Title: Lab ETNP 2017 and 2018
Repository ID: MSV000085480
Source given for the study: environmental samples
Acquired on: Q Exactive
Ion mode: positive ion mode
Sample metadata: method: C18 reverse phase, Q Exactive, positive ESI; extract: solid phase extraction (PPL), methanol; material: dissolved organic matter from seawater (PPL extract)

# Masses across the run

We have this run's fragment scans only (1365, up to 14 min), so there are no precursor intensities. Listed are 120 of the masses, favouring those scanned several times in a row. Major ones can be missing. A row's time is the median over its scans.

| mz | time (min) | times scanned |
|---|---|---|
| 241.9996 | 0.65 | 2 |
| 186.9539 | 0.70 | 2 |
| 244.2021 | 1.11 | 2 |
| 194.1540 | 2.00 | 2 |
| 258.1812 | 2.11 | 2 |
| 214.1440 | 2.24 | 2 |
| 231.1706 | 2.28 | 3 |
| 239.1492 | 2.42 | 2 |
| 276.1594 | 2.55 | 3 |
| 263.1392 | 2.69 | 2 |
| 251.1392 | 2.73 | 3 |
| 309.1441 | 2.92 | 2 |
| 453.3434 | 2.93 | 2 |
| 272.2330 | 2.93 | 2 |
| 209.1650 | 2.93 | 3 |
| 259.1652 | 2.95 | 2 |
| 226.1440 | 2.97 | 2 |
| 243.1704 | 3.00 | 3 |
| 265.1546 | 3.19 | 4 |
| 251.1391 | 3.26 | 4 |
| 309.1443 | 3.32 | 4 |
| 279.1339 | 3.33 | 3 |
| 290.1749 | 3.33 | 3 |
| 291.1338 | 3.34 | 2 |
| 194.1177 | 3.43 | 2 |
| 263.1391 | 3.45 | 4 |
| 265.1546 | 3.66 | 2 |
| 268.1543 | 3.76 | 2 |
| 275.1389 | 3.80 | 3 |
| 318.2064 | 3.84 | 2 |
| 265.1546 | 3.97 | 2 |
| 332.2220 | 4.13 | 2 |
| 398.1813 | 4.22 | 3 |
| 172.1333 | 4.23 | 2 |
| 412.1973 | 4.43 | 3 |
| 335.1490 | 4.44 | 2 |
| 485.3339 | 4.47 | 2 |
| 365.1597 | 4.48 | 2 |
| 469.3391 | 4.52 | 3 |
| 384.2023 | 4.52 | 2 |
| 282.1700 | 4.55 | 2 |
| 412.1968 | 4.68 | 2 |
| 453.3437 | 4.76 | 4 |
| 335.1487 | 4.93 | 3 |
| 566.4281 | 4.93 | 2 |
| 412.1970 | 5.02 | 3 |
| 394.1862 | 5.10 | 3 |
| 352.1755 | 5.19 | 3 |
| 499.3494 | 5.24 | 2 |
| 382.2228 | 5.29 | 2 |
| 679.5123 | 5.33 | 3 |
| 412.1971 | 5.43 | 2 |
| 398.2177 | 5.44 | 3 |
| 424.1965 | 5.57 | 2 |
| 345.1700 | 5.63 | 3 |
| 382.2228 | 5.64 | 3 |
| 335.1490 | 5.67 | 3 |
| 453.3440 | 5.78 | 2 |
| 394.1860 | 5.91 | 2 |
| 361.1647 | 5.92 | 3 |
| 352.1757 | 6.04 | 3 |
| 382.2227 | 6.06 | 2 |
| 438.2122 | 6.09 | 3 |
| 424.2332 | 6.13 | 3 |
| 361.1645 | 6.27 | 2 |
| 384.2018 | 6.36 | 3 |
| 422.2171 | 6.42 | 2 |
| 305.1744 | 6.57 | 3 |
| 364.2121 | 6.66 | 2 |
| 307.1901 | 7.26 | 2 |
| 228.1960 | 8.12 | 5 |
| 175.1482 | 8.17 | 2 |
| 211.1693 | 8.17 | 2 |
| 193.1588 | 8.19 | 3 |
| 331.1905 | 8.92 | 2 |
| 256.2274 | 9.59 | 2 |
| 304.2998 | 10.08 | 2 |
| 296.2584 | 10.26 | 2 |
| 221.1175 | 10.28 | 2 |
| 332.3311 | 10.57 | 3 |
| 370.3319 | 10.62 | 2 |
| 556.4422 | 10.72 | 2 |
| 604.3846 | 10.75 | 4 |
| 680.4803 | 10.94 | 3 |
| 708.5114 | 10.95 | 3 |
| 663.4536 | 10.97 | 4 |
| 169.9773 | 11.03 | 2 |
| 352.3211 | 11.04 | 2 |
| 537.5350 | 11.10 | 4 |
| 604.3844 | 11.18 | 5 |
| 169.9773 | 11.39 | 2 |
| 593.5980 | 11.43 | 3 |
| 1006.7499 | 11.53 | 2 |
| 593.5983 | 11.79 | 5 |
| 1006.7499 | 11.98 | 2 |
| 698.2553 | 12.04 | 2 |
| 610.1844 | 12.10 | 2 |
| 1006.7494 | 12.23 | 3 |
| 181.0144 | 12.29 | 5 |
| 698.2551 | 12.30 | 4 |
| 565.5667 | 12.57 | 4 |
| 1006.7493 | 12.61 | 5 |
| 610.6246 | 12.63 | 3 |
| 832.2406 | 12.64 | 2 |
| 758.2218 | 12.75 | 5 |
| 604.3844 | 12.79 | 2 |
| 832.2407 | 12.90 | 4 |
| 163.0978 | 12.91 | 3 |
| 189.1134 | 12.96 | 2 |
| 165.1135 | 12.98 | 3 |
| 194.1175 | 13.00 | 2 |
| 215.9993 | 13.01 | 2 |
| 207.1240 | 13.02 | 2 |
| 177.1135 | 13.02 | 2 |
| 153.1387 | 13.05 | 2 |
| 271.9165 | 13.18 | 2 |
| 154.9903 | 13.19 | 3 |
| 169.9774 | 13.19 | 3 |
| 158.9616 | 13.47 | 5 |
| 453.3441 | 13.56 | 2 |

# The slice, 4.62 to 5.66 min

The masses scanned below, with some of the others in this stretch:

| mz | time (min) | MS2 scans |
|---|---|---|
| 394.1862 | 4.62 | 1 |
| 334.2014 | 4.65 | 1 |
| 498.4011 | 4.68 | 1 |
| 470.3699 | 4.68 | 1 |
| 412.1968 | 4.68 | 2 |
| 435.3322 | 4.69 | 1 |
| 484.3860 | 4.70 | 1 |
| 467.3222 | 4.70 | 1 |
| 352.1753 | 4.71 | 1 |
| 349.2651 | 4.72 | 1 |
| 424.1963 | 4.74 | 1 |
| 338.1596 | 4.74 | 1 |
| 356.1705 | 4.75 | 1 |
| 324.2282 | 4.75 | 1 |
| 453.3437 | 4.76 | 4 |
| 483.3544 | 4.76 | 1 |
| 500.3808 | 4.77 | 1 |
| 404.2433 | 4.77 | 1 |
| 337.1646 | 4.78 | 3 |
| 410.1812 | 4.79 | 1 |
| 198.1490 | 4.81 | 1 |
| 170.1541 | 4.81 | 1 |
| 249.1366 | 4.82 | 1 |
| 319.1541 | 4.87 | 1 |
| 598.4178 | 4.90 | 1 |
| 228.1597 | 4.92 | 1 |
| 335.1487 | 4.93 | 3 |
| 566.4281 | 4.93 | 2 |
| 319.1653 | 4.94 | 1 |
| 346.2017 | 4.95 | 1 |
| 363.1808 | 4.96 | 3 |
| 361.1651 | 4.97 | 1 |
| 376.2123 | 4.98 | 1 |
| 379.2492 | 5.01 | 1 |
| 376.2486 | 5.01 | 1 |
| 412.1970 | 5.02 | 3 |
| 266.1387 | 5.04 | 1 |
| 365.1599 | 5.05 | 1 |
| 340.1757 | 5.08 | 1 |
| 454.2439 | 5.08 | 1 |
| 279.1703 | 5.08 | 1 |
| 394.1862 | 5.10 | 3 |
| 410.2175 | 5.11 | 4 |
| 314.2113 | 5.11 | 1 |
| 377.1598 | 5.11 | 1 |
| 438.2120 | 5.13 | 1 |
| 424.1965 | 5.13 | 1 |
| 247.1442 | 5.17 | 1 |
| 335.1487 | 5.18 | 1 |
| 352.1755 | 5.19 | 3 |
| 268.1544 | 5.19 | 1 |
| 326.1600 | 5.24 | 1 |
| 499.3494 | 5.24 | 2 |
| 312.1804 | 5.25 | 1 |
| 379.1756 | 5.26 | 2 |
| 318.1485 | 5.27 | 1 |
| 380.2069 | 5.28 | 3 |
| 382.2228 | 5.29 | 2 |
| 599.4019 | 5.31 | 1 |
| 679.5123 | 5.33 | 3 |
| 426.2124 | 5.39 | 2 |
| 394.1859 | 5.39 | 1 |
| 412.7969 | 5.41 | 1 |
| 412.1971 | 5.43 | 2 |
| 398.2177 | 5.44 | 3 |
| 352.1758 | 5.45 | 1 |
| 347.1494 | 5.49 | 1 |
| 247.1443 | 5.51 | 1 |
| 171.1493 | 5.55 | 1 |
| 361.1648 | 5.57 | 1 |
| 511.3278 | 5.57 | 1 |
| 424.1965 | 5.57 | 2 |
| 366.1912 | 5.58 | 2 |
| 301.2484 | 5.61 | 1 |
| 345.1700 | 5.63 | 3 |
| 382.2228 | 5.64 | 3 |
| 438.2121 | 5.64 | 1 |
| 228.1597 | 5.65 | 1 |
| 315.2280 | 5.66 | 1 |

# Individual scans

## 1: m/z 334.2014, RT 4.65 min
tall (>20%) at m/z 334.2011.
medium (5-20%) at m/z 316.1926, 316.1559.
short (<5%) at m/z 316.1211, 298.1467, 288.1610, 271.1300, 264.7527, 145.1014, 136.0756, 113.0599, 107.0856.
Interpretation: Tentative composition C19H28NO4+.

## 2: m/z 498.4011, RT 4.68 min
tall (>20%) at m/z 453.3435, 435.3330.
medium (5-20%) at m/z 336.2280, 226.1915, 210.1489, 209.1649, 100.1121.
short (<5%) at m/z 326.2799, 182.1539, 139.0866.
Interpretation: Tentative composition C25H56NO8+. The call may need more than this one scan.
Peak assignments: 182.1539: C11H20NO+; 210.1489: C12H20NO2+; 435.3330: C23H47O7+; 453.3435: C23H49O8+ (C2H7N lost)
Ranked candidates for C25H52O8 [M+NH4]+: CCCCCCCCCCCOCCOCCOCCOCCOCCOCCOCCO, p=0.35; not listed, p=0.65

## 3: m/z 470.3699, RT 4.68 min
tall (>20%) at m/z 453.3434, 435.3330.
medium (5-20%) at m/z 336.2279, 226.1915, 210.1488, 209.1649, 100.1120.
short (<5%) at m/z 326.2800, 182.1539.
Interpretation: Tentatively O=C1CCCCC(=O)NCCCCCCNC(=O)CCCCC(=O)NCCCCCCN1 (C24H44N4O4, [M+NH4]+). Class: Lactams.
Peak assignments: 100.1120: C6H14N+; 182.1539: C11H20NO+; 209.1649: C12H21N2O+; 210.1488: C12H20NO2+; 226.1915: C12H24N3O+; 435.3330: C24H43N4O3+ (H2O + NH3 lost); 453.3434: C24H45N4O4+ (NH3 lost)
Ranked candidates for C24H44N4O4 [M+NH4]+: O=C1CCCCC(=O)NCCCCCCNC(=O)CCCCC(=O)NCCCCCCN1, p=0.68; not listed, p=0.32

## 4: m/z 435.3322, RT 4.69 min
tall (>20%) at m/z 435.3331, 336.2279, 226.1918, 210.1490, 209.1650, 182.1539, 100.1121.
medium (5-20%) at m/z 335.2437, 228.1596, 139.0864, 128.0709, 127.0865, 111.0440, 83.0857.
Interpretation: Elutes with scan 3, and the two masses fit one molecule, C24H44N4O4, as [M+NH4]+ there and [M+H-H2O]+ here. The ion is then C24H43N4O3+.
Peak assignments: 83.0857: C6H11+; 100.1121: C6H14N+; 111.0440: C6H7O2+; 127.0865: C6H11N2O+; 128.0709: C6H10NO2+; 139.0864: C7H11N2O+; 182.1539: C11H20NO+; 209.1650: C12H21N2O+; 210.1490: C12H20NO2+; 226.1918: C12H24N3O+; 228.1596: C12H22NO3+; 335.2437: C18H31N4O2+; 336.2279: C18H30N3O3+ (C6H13N lost); 435.3331: precursor

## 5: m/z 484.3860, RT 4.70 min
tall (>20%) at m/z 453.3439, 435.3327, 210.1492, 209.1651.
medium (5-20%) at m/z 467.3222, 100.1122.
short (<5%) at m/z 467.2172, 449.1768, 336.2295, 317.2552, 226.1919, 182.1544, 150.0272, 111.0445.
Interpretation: Mass differences fit CH5N to 453.3439. Low-mass fragments fit 100.1122 C6H14N+. Formula: undetermined. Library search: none.

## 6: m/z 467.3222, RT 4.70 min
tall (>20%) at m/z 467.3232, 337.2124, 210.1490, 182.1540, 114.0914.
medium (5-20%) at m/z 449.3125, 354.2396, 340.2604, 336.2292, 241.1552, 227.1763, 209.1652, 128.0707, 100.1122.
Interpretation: Likely formula C24H42N4O5 ([M+H]+, ion C24H43N4O5+).
Peak assignments: 100.1122: C6H14N+; 114.0914: C6H12NO+; 128.0707: C6H10NO2+; 182.1540: C11H20NO+; 209.1652: C12H21N2O+; 210.1490: C12H20NO2+; 227.1763: C12H23N2O2+; 241.1552: C12H21N2O3+; 336.2292: C18H30N3O3+; 337.2124: C18H29N2O4+; 340.2604: C18H34N3O3+; 354.2396: C18H32N3O4+; 449.3125: C24H41N4O4+ (H2O lost); 467.3232: precursor

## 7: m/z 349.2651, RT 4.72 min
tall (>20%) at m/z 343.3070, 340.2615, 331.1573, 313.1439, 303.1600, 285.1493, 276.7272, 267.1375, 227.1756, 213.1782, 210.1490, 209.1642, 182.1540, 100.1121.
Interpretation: Low-mass fragments fit 100.1121 C6H14N+. Formula: undetermined. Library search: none.

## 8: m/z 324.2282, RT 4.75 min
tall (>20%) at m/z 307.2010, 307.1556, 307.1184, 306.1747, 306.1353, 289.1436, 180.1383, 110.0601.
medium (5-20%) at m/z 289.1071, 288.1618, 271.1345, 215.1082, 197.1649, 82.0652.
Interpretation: Ion formula C17H30N3O3+; adduct and structure open. This scan alone may not settle the call.
Peak assignments: 82.0652: C5H8N+; 110.0601: C6H8NO+; 180.1383: C11H18NO+; 197.1649: C11H21N2O+; 307.2010: C17H27N2O3+ (NH3 lost)

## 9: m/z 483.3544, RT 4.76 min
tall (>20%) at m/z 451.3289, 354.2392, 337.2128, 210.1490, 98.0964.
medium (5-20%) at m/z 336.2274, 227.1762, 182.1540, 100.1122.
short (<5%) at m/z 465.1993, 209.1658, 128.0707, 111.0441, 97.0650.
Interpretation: Likely formula C25H46N4O5 ([M+H]+, ion C25H47N4O5+).
Peak assignments: 98.0964: C6H12N+; 100.1122: C6H14N+; 128.0707: C6H10NO2+; 182.1540: C11H20NO+; 209.1658: C12H21N2O+; 210.1490: C12H20NO2+; 227.1762: C12H23N2O2+; 336.2274: C18H30N3O3+; 337.2128: C18H29N2O4+; 354.2392: C18H32N3O4+; 451.3289: C24H43N4O4+ (CH4O lost)

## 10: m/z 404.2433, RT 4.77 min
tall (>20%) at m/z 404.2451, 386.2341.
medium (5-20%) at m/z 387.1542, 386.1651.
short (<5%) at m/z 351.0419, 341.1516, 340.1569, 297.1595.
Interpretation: Likely formula C23H33NO5 ([M+H]+, ion C23H34NO5+).
Peak assignments: 386.2341: C23H32NO4+ (H2O lost); 404.2451: precursor

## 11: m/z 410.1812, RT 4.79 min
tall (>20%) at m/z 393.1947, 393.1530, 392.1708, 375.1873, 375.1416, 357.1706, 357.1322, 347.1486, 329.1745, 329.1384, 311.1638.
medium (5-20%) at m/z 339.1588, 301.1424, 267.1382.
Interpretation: Ion formula C20H28NO8+; adduct and structure open.
Peak assignments: 267.1382: C18H19O2+; 301.1424: C18H21O4+; 329.1384: C19H21O5+; 347.1486: C19H23O6+ (CH5NO2 lost); 357.1322: C20H21O6+ (2 H2O + NH3 lost); 392.1708: C20H26NO7+ (H2O lost); 393.1530: C20H25O8+ (NH3 lost)

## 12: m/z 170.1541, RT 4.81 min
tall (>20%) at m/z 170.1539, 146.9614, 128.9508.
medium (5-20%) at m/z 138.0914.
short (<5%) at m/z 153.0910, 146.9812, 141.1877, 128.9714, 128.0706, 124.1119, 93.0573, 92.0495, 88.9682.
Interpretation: Ion formula C10H20NO+; adduct and structure open. This scan alone may not settle the call.

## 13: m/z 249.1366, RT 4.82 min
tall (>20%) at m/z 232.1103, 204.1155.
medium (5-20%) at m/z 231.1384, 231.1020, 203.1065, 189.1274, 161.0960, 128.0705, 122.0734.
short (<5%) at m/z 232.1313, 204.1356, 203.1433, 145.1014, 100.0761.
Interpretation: Likely formula C11H21ClN2O2 ([M+H]+, ion C11H22ClN2O2+).
Peak assignments: 100.0761: C5H10NO+; 122.0734: C5H13ClN+; 128.0705: C6H10NO2+; 204.1155: C10H19ClNO+ (CH3NO lost); 232.1103: C11H19ClNO2+ (NH3 lost)
Ranked candidates for C11H21ClN2O2 [M+H]+: NC(=O)CCCCC(=O)NCCCCCCl (in silico), p=0.17; not listed, p=0.83

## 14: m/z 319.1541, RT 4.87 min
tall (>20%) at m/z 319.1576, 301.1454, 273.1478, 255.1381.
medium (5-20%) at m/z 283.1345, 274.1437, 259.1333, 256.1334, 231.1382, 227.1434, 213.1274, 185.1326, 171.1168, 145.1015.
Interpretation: Mass differences fit CH2O2 to 273.1478, C2H4O2 to 259.1333, CH2O2 + H2O to 255.1381. Low-mass fragments fit 171.1168 C13H15+, 145.1015 C11H13+. Formula: undetermined. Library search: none.

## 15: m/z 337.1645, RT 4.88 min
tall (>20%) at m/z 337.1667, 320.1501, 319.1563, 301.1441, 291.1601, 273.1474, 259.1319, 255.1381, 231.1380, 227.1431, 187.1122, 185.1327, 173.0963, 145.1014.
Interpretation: Likely formula C18H24O6 ([M+H]+, ion C18H25O6+).
Peak assignments: 145.1014: C11H13+; 173.0963: C12H13O+; 185.1327: C14H17+; 187.1122: C13H15O+; 227.1431: C16H19O+; 231.1380: C15H19O2+; 255.1381: C17H19O2+; 259.1319: C16H19O3+ (C2H6O3 lost); 273.1474: C17H21O3+ (CH2O2 + H2O lost); 291.1601: C17H23O4+ (CH2O2 lost); 301.1441: C18H21O4+ (2 H2O lost); 337.1667: precursor

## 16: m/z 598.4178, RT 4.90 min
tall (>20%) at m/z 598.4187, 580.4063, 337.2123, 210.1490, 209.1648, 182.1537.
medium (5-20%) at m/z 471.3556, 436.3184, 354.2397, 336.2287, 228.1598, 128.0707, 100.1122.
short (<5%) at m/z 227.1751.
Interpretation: Likely formula C30H55N5O7 ([M+H]+, ion C30H56N5O7+).
Peak assignments: 100.1122: C6H14N+; 128.0707: C6H10NO2+; 182.1537: C11H20NO+; 209.1648: C12H21N2O+; 210.1490: C12H20NO2+; 227.1751: C12H23N2O2+; 228.1598: C12H22NO3+; 336.2287: C18H30N3O3+; 337.2123: C18H29N2O4+; 354.2397: C18H32N3O4+; 580.4063: C30H54N5O6+ (H2O lost); 598.4187: precursor

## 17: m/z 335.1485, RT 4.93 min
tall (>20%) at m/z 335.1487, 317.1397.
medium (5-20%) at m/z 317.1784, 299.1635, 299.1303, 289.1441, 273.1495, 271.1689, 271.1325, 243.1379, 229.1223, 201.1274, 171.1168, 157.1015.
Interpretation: Likely formula C18H22O6 ([M+H]+, ion C18H23O6+).
Peak assignments: 157.1015: C12H13+; 171.1168: C13H15+; 201.1274: C14H17O+; 229.1223: C15H17O2+; 243.1379: C16H19O2+ (C2H4O4 lost); 271.1325: C17H19O3+ (CH2O2 + H2O lost); 273.1495: C17H21O3+ (CH2O3 lost); 289.1441: C17H21O4+ (CH2O2 lost); 317.1397: C18H21O5+ (H2O lost); 335.1487: precursor

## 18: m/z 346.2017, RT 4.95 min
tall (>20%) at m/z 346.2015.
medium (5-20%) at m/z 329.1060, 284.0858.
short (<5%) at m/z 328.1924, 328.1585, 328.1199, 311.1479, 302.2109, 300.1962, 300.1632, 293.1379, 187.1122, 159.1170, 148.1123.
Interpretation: Mass differences fit H2O to 328.1924, CO2 to 302.2109, CH2O2 to 300.1962. Low-mass fragments fit 159.1170 C12H15+, 148.1123 C10H14N+. Formula: undetermined. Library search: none.

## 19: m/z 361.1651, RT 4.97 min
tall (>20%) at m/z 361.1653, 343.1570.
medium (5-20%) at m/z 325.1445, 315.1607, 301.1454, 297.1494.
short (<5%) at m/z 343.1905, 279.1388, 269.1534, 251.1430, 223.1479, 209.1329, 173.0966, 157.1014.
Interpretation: Likely formula C20H24O6 ([M+H]+, ion C20H25O6+).
Peak assignments: 157.1014: C12H13+; 173.0966: C12H13O+; 209.1329: C16H17+; 223.1479: C17H19+; 251.1430: C18H19O+; 269.1534: C18H21O2+ (C2H4O4 lost); 279.1388: C19H19O2+; 297.1494: C19H21O3+ (CH2O2 + H2O lost); 315.1607: C19H23O4+ (CH2O2 lost); 325.1445: C20H21O4+ (2 H2O lost); 361.1653: precursor

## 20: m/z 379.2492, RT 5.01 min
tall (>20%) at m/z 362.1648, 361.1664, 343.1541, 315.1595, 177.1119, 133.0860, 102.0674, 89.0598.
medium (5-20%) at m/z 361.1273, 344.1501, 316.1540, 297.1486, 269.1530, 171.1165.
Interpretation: Tentative composition C22H35O5+. This scan alone may not settle the call.

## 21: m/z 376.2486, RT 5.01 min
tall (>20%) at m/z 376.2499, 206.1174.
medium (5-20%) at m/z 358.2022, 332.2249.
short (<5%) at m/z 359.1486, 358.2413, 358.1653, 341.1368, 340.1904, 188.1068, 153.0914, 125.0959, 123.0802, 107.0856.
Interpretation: Tentative composition C22H34NO4+.

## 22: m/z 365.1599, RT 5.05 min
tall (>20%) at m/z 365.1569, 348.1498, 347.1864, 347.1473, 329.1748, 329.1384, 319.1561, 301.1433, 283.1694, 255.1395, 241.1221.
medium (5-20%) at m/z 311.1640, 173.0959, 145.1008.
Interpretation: Mass differences fit 2 H2O to 329.1384, CH2O2 + H2O to 301.1433. Formula candidates: C19H25O7+ 0.85. If right, neutral C19H24O7, [M+H]+. If C19H25O7+: fragment formulas: 347.1473 C19H23O6+, 329.1384 C19H21O5+, 301.1433 C18H21O4+, 241.1221 C16H17O2+, 173.0959 C12H13O+, 145.1008 C11H13+. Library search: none.

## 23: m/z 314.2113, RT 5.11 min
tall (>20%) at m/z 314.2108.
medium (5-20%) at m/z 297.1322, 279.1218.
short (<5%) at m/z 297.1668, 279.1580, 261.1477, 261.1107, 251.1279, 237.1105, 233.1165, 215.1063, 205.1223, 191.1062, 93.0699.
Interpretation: Low-mass fragments fit 93.0699 C7H9+. Formula: undetermined. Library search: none.

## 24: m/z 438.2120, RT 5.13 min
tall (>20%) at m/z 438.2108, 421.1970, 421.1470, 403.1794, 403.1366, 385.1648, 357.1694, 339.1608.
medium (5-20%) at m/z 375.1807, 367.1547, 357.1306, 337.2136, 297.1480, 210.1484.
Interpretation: Ion formula C22H32NO8+; adduct and structure open.
Peak assignments: 210.1484: C12H20NO2+; 297.1480: C19H21O3+; 339.1608: C21H23O4+; 357.1694: C21H25O5+; 367.1547: C22H23O5+; 375.1807: C21H27O6+ (CH5NO2 lost); 385.1648: C22H25O6+ (2 H2O + NH3 lost); 438.2108: precursor

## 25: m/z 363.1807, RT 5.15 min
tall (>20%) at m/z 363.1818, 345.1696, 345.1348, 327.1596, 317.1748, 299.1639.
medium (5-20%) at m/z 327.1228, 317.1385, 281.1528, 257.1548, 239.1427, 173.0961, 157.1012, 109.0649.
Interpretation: Likely formula C20H26O6 ([M+H]+, ion C20H27O6+).
Peak assignments: 109.0649: C7H9O+; 157.1012: C12H13+; 173.0961: C12H13O+; 239.1427: C17H19O+; 257.1548: C17H21O2+; 281.1528: C19H21O2+; 299.1639: C19H23O3+ (CH2O2 + H2O lost); 317.1385: C18H21O5+ (C2H6O lost); 317.1748: C19H25O4+ (CH2O2 lost); 327.1596: C20H23O4+ (2 H2O lost); 345.1696: C20H25O5+ (H2O lost); 363.1818: precursor

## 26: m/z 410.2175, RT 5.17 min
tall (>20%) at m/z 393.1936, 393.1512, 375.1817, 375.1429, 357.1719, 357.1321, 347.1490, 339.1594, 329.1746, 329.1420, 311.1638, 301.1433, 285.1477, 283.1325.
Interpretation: Likely formula C21H28O7 ([M+NH4]+, ion C21H32NO7+).

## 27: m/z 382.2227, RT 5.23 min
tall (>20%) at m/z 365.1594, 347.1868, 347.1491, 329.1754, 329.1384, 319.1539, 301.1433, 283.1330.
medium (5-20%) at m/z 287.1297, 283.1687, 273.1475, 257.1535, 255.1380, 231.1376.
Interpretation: Likely formula C20H28O6 ([M+NH4]+, ion C20H32NO6+).
Peak assignments: 231.1376: C15H19O2+; 255.1380: C17H19O2+; 257.1535: C17H21O2+; 273.1475: C17H21O3+; 283.1330: C18H19O3+; 283.1687: C19H23O2+; 301.1433: C18H21O4+; 319.1539: C18H23O5+; 329.1754: C20H25O4+ (2 H2O + NH3 lost); 347.1868: C20H27O5+ (H2O + NH3 lost)

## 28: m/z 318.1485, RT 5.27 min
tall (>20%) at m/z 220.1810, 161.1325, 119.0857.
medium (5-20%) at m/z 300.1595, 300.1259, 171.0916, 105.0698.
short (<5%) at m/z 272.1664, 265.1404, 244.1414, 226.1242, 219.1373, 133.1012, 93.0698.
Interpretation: Formula candidates: C13H24N3O4S+ 0.52. If right, neutral C13H23N3O4S, [M+H]+. If C13H24N3O4S+: assigned ions: 220.1810 C13H22N3+, 171.0916 C11H11N2+, 161.1325 C12H17+, 119.0857 C9H11+, 105.0698 C8H9+. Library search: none.

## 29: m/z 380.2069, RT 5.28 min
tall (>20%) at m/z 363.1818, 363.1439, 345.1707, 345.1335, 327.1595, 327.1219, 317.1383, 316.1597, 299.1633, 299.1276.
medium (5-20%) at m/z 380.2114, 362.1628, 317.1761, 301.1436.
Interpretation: Likely formula C20H26O6 ([M+NH4]+, ion C20H30NO6+).
Peak assignments: 299.1276: C18H19O4+; 299.1633: C19H23O3+; 301.1436: C18H21O4+; 317.1383: C18H21O5+; 317.1761: C19H25O4+ (CH5NO2 lost); 327.1595: C20H23O4+ (2 H2O + NH3 lost); 345.1707: C20H25O5+ (H2O + NH3 lost); 363.1818: C20H27O6+ (NH3 lost); 380.2114: precursor

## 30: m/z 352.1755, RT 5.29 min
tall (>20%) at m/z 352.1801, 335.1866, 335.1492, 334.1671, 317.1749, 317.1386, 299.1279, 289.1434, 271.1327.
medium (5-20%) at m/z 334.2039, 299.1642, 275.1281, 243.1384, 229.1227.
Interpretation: Mass differences fit NH3 to 335.1492, H2O + NH3 to 317.1386. Formula candidates: C18H26NO6+ 0.77. If C18H26NO6+: assigned ions: 335.1492 C18H23O6+, 317.1386 C18H21O5+, 299.1279 C18H19O4+, 289.1434 C17H21O4+, 275.1281 C16H19O4+, 271.1327 C17H19O3+, 243.1384 C16H19O2+, 229.1227 C15H17O2+. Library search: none.

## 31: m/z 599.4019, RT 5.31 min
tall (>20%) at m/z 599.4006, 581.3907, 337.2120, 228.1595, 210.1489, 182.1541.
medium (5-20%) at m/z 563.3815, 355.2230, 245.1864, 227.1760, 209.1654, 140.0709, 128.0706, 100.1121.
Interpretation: [M+H]+ of C30H54N4O8; a weak lead is O=C(O)CCCCCNC(=O)CCCCCNC(=O)CCCCCNC(=O)CCCCCNC(=O)CCCCC(=O)O or something close to it. Class: Fatty Acyls.
Peak assignments: 100.1121: C6H14N+; 128.0706: C6H10NO2+; 140.0709: C7H10NO2+; 182.1541: C11H20NO+; 209.1654: C12H21N2O+; 210.1489: C12H20NO2+; 227.1760: C12H23N2O2+; 228.1595: C12H22NO3+; 245.1864: C12H25N2O3+; 337.2120: C18H29N2O4+; 355.2230: C18H31N2O5+; 563.3815: C30H51N4O6+ (2 H2O lost); 581.3907: C30H53N4O7+ (H2O lost); 599.4006: precursor
Ranked candidates for C30H54N4O8 [M+H]+: O=C(O)CCCCCNC(=O)CCCCCNC(=O)CCCCCNC(=O)CCCCCNC(=O)CCCCC(=O)O, p=0.13; not listed, p=0.87

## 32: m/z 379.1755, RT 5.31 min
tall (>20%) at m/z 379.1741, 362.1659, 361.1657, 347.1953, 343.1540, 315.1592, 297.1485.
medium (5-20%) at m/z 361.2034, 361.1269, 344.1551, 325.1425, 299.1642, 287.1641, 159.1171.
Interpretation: Likely formula C20H26O7 ([M+H]+, ion C20H27O7+).
Peak assignments: 159.1171: C12H15+; 287.1641: C18H23O3+ (C2H4O4 lost); 297.1485: C19H21O3+; 299.1642: C19H23O3+ (CH4O4 lost); 315.1592: C19H23O4+ (CH2O2 + H2O lost); 325.1425: C20H21O4+ (3 H2O lost); 343.1540: C20H23O5+ (2 H2O lost); 361.1657: C20H25O6+ (H2O lost); 379.1741: precursor
Ranked candidates for C20H26O7 [M+H]+: Chaparrinone, CC1=CC(=O)C(O)C2(C)C1CC1OC(=O)CC3C(C)C(O)C4(O)OCC13C42, p=0.19; not listed, p=0.81

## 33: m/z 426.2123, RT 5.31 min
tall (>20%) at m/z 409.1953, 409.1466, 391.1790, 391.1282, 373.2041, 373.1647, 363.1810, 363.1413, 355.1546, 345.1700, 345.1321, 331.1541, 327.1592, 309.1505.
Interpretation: Tentative composition C21H32NO8+. Another ion of the same compound would help confirm this.
Peak assignments: 327.1592: C20H23O4+; 331.1541: C19H23O5+; 345.1321: C19H21O6+; 345.1700: C20H25O5+; 355.1546: C21H23O5+; 363.1810: C20H27O6+ (CH5NO2 lost); 373.1647: C21H25O6+ (2 H2O + NH3 lost)

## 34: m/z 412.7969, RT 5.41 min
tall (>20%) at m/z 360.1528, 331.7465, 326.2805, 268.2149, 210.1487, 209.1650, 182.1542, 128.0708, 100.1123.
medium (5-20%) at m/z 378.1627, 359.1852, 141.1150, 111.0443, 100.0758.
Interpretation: Low-mass fragments fit 128.0708 C6H10NO2+, 111.0443 C6H7O2+, 100.1123 C6H14N+, 100.0758 C5H10NO+. Formula: undetermined. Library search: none.

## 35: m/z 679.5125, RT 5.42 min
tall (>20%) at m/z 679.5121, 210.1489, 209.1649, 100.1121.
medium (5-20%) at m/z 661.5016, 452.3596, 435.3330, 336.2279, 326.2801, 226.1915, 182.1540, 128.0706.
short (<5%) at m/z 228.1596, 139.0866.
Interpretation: [M+H]+ of C36H66N6O6; a weak lead is O=C1CCCCC(=O)NCCCCCCNC(=O)CCCCC(=O)NCCCCCCNC(=O)CCCCC(=O)NCCCCCCN1 or something close to it. Class: Lactams.
Peak assignments: 100.1121: C6H14N+; 128.0706: C6H10NO2+; 139.0866: C7H11N2O+; 182.1540: C11H20NO+; 209.1649: C12H21N2O+; 210.1489: C12H20NO2+; 226.1915: C12H24N3O+; 228.1596: C12H22NO3+; 326.2801: C18H36N3O2+; 336.2279: C18H30N3O3+; 435.3330: C24H43N4O3+; 452.3596: C24H46N5O3+; 661.5016: C36H65N6O5+ (H2O lost); 679.5121: precursor
Ranked candidates for C36H66N6O6 [M+H]+: O=C1CCCCC(=O)NCCCCCCNC(=O)CCCCC(=O)NCCCCCCNC(=O)CCCCC(=O)NCCCCCCN1, p=0.35; not listed, p=0.65

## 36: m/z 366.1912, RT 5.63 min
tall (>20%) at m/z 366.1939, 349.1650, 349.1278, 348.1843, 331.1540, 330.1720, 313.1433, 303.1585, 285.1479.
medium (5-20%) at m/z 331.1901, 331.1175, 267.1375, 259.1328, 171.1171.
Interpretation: Mass differences fit NH3 to 349.1650, H2O + NH3 to 331.1540. Formula candidates: C19H28NO6+ 0.90. If C19H28NO6+: assigned ions: 349.1650 C19H25O6+, 331.1540 C19H23O5+, 313.1433 C19H21O4+, 303.1585 C18H23O4+, 285.1479 C18H21O3+, 267.1375 C18H19O2+, 259.1328 C16H19O3+, 171.1171 C13H15+. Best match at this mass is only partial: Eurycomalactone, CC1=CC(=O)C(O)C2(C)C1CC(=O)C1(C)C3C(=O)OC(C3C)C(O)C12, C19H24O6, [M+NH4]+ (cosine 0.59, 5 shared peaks).

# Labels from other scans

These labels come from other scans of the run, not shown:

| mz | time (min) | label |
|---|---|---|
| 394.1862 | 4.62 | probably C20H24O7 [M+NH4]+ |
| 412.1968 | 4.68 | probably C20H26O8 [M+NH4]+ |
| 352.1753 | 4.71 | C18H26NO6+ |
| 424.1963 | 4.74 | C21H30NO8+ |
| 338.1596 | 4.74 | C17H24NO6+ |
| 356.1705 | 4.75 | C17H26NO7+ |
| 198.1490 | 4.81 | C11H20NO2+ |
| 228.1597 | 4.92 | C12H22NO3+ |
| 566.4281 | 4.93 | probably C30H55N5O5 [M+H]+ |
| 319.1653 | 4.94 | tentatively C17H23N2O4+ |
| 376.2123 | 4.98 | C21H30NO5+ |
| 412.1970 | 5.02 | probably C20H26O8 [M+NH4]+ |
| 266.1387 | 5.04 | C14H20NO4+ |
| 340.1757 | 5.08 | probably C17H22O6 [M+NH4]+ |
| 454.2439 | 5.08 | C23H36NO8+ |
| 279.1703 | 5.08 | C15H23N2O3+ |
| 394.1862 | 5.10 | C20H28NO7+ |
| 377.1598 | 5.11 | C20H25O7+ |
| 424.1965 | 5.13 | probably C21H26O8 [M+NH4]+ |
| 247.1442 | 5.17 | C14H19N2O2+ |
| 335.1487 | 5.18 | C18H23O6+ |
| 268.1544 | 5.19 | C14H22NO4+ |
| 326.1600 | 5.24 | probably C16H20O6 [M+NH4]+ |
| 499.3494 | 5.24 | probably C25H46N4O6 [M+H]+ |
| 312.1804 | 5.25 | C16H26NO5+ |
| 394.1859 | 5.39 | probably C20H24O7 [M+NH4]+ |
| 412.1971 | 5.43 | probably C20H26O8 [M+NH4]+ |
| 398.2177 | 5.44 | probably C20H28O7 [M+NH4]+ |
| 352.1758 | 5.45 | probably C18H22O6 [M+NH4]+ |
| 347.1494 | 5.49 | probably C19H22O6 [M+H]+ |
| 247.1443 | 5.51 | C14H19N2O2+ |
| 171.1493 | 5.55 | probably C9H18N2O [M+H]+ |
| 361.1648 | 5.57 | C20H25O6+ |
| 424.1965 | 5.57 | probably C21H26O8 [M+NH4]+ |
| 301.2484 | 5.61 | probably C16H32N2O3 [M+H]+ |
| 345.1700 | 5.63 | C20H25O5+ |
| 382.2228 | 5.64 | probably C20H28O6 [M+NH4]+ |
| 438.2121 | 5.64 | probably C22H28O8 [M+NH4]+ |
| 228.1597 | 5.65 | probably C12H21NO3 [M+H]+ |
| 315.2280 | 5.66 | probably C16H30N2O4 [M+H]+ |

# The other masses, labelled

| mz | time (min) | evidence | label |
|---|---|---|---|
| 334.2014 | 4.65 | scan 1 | tentatively C19H28NO4+ |
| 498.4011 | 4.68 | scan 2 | tentatively C25H56NO8+ |
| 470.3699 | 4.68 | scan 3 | tentatively O=C1CCCCC(=O)NCCCCCCNC(=O)CCCCC(=O)NCCCCCCN1, C24H44N4O4 [M+NH4]+, usually a lab contaminant |
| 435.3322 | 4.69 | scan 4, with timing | probably [M+H-H2O]+ of the molecule that gives 470.3699 (tentatively O=C1CCCCC(=O)NCCCCCCNC(=O)CCCCC(=O)NCCCCCCN1), usually a lab contaminant |
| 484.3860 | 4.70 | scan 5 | not assigned |
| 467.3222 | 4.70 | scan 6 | probably C24H42N4O5 [M+H]+ |
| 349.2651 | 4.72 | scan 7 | not assigned |
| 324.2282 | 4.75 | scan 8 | probably C17H30N3O3+ |
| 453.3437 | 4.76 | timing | probably [M+H]+ of the molecule that gives 470.3699 (tentatively O=C1CCCCC(=O)NCCCCCCNC(=O)CCCCC(=O)NCCCCCCN1), usually a lab contaminant |
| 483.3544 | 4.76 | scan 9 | probably C25H46N4O5 [M+H]+ |
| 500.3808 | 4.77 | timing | probably [M+NH4]+ of the molecule that gives 483.3544 (C25H46N4O5) |
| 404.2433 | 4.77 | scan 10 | probably C23H33NO5 [M+H]+ |
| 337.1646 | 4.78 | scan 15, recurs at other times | probably C18H24O6 [M+H]+ (perhaps background, or a peak's tail) |
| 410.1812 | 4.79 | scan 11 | C20H28NO8+ |
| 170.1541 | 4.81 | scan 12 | probably C10H20NO+ |
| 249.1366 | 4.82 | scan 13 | probably C11H21ClN2O2 [M+H]+ |
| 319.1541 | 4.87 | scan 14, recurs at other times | not assigned (perhaps background, or a peak's tail) |
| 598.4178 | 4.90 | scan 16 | probably C30H55N5O7 [M+H]+ |
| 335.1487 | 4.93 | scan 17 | probably C18H22O6 [M+H]+ |
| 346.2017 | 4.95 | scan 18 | not assigned |
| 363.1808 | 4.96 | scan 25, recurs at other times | probably C20H26O6 [M+H]+ (perhaps background, or a peak's tail) |
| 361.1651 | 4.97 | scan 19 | probably C20H24O6 [M+H]+ |
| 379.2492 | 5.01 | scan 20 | tentatively C22H35O5+ |
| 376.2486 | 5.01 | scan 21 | tentatively C22H34NO4+ |
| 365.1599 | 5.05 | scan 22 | not assigned |
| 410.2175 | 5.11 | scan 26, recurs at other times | probably C21H28O7 [M+NH4]+ (perhaps background, or a peak's tail) |
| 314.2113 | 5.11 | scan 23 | not assigned |
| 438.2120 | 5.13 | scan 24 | C22H32NO8+ |
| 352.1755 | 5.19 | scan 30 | not assigned |
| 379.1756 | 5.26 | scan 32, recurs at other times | probably C20H26O7 [M+H]+ (perhaps background, or a peak's tail) |
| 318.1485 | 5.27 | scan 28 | not assigned |
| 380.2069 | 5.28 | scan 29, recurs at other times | probably C20H26O6 [M+NH4]+ (perhaps background, or a peak's tail) |
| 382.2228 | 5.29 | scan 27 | probably C20H28O6 [M+NH4]+ |
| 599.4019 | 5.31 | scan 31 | tentatively O=C(O)CCCCCNC(=O)CCCCCNC(=O)CCCCCNC(=O)CCCCCNC(=O)CCCCC(=O)O or an isomer, C30H54N4O8 [M+H]+, usually a lab contaminant |
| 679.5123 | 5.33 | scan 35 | tentatively O=C1CCCCC(=O)NCCCCCCNC(=O)CCCCC(=O)NCCCCCCNC(=O)CCCCC(=O)NCCCCCCN1 or an isomer, C36H66N6O6 [M+H]+, usually a lab contaminant |
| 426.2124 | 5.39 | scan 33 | tentatively C21H32NO8+ |
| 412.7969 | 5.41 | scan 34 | not assigned |
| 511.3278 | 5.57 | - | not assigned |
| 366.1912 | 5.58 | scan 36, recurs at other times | not assigned (perhaps background, or a peak's tail) |

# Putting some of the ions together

- At 4.68 min, 3 masses probably come from one molecule, tentatively O=C1CCCCC(=O)NCCCCCCNC(=O)CCCCC(=O)NCCCCCCN1 (C24H44N4O4), usually a lab contaminant: 470.3699 [M+NH4]+, 453.3437 [M+H]+ and 435.3322 [M+H-H2O]+.
- At 4.76 min, 2 masses probably come from one molecule, C25H46N4O5: 483.3544 [M+H]+ and 500.3808 [M+NH4]+.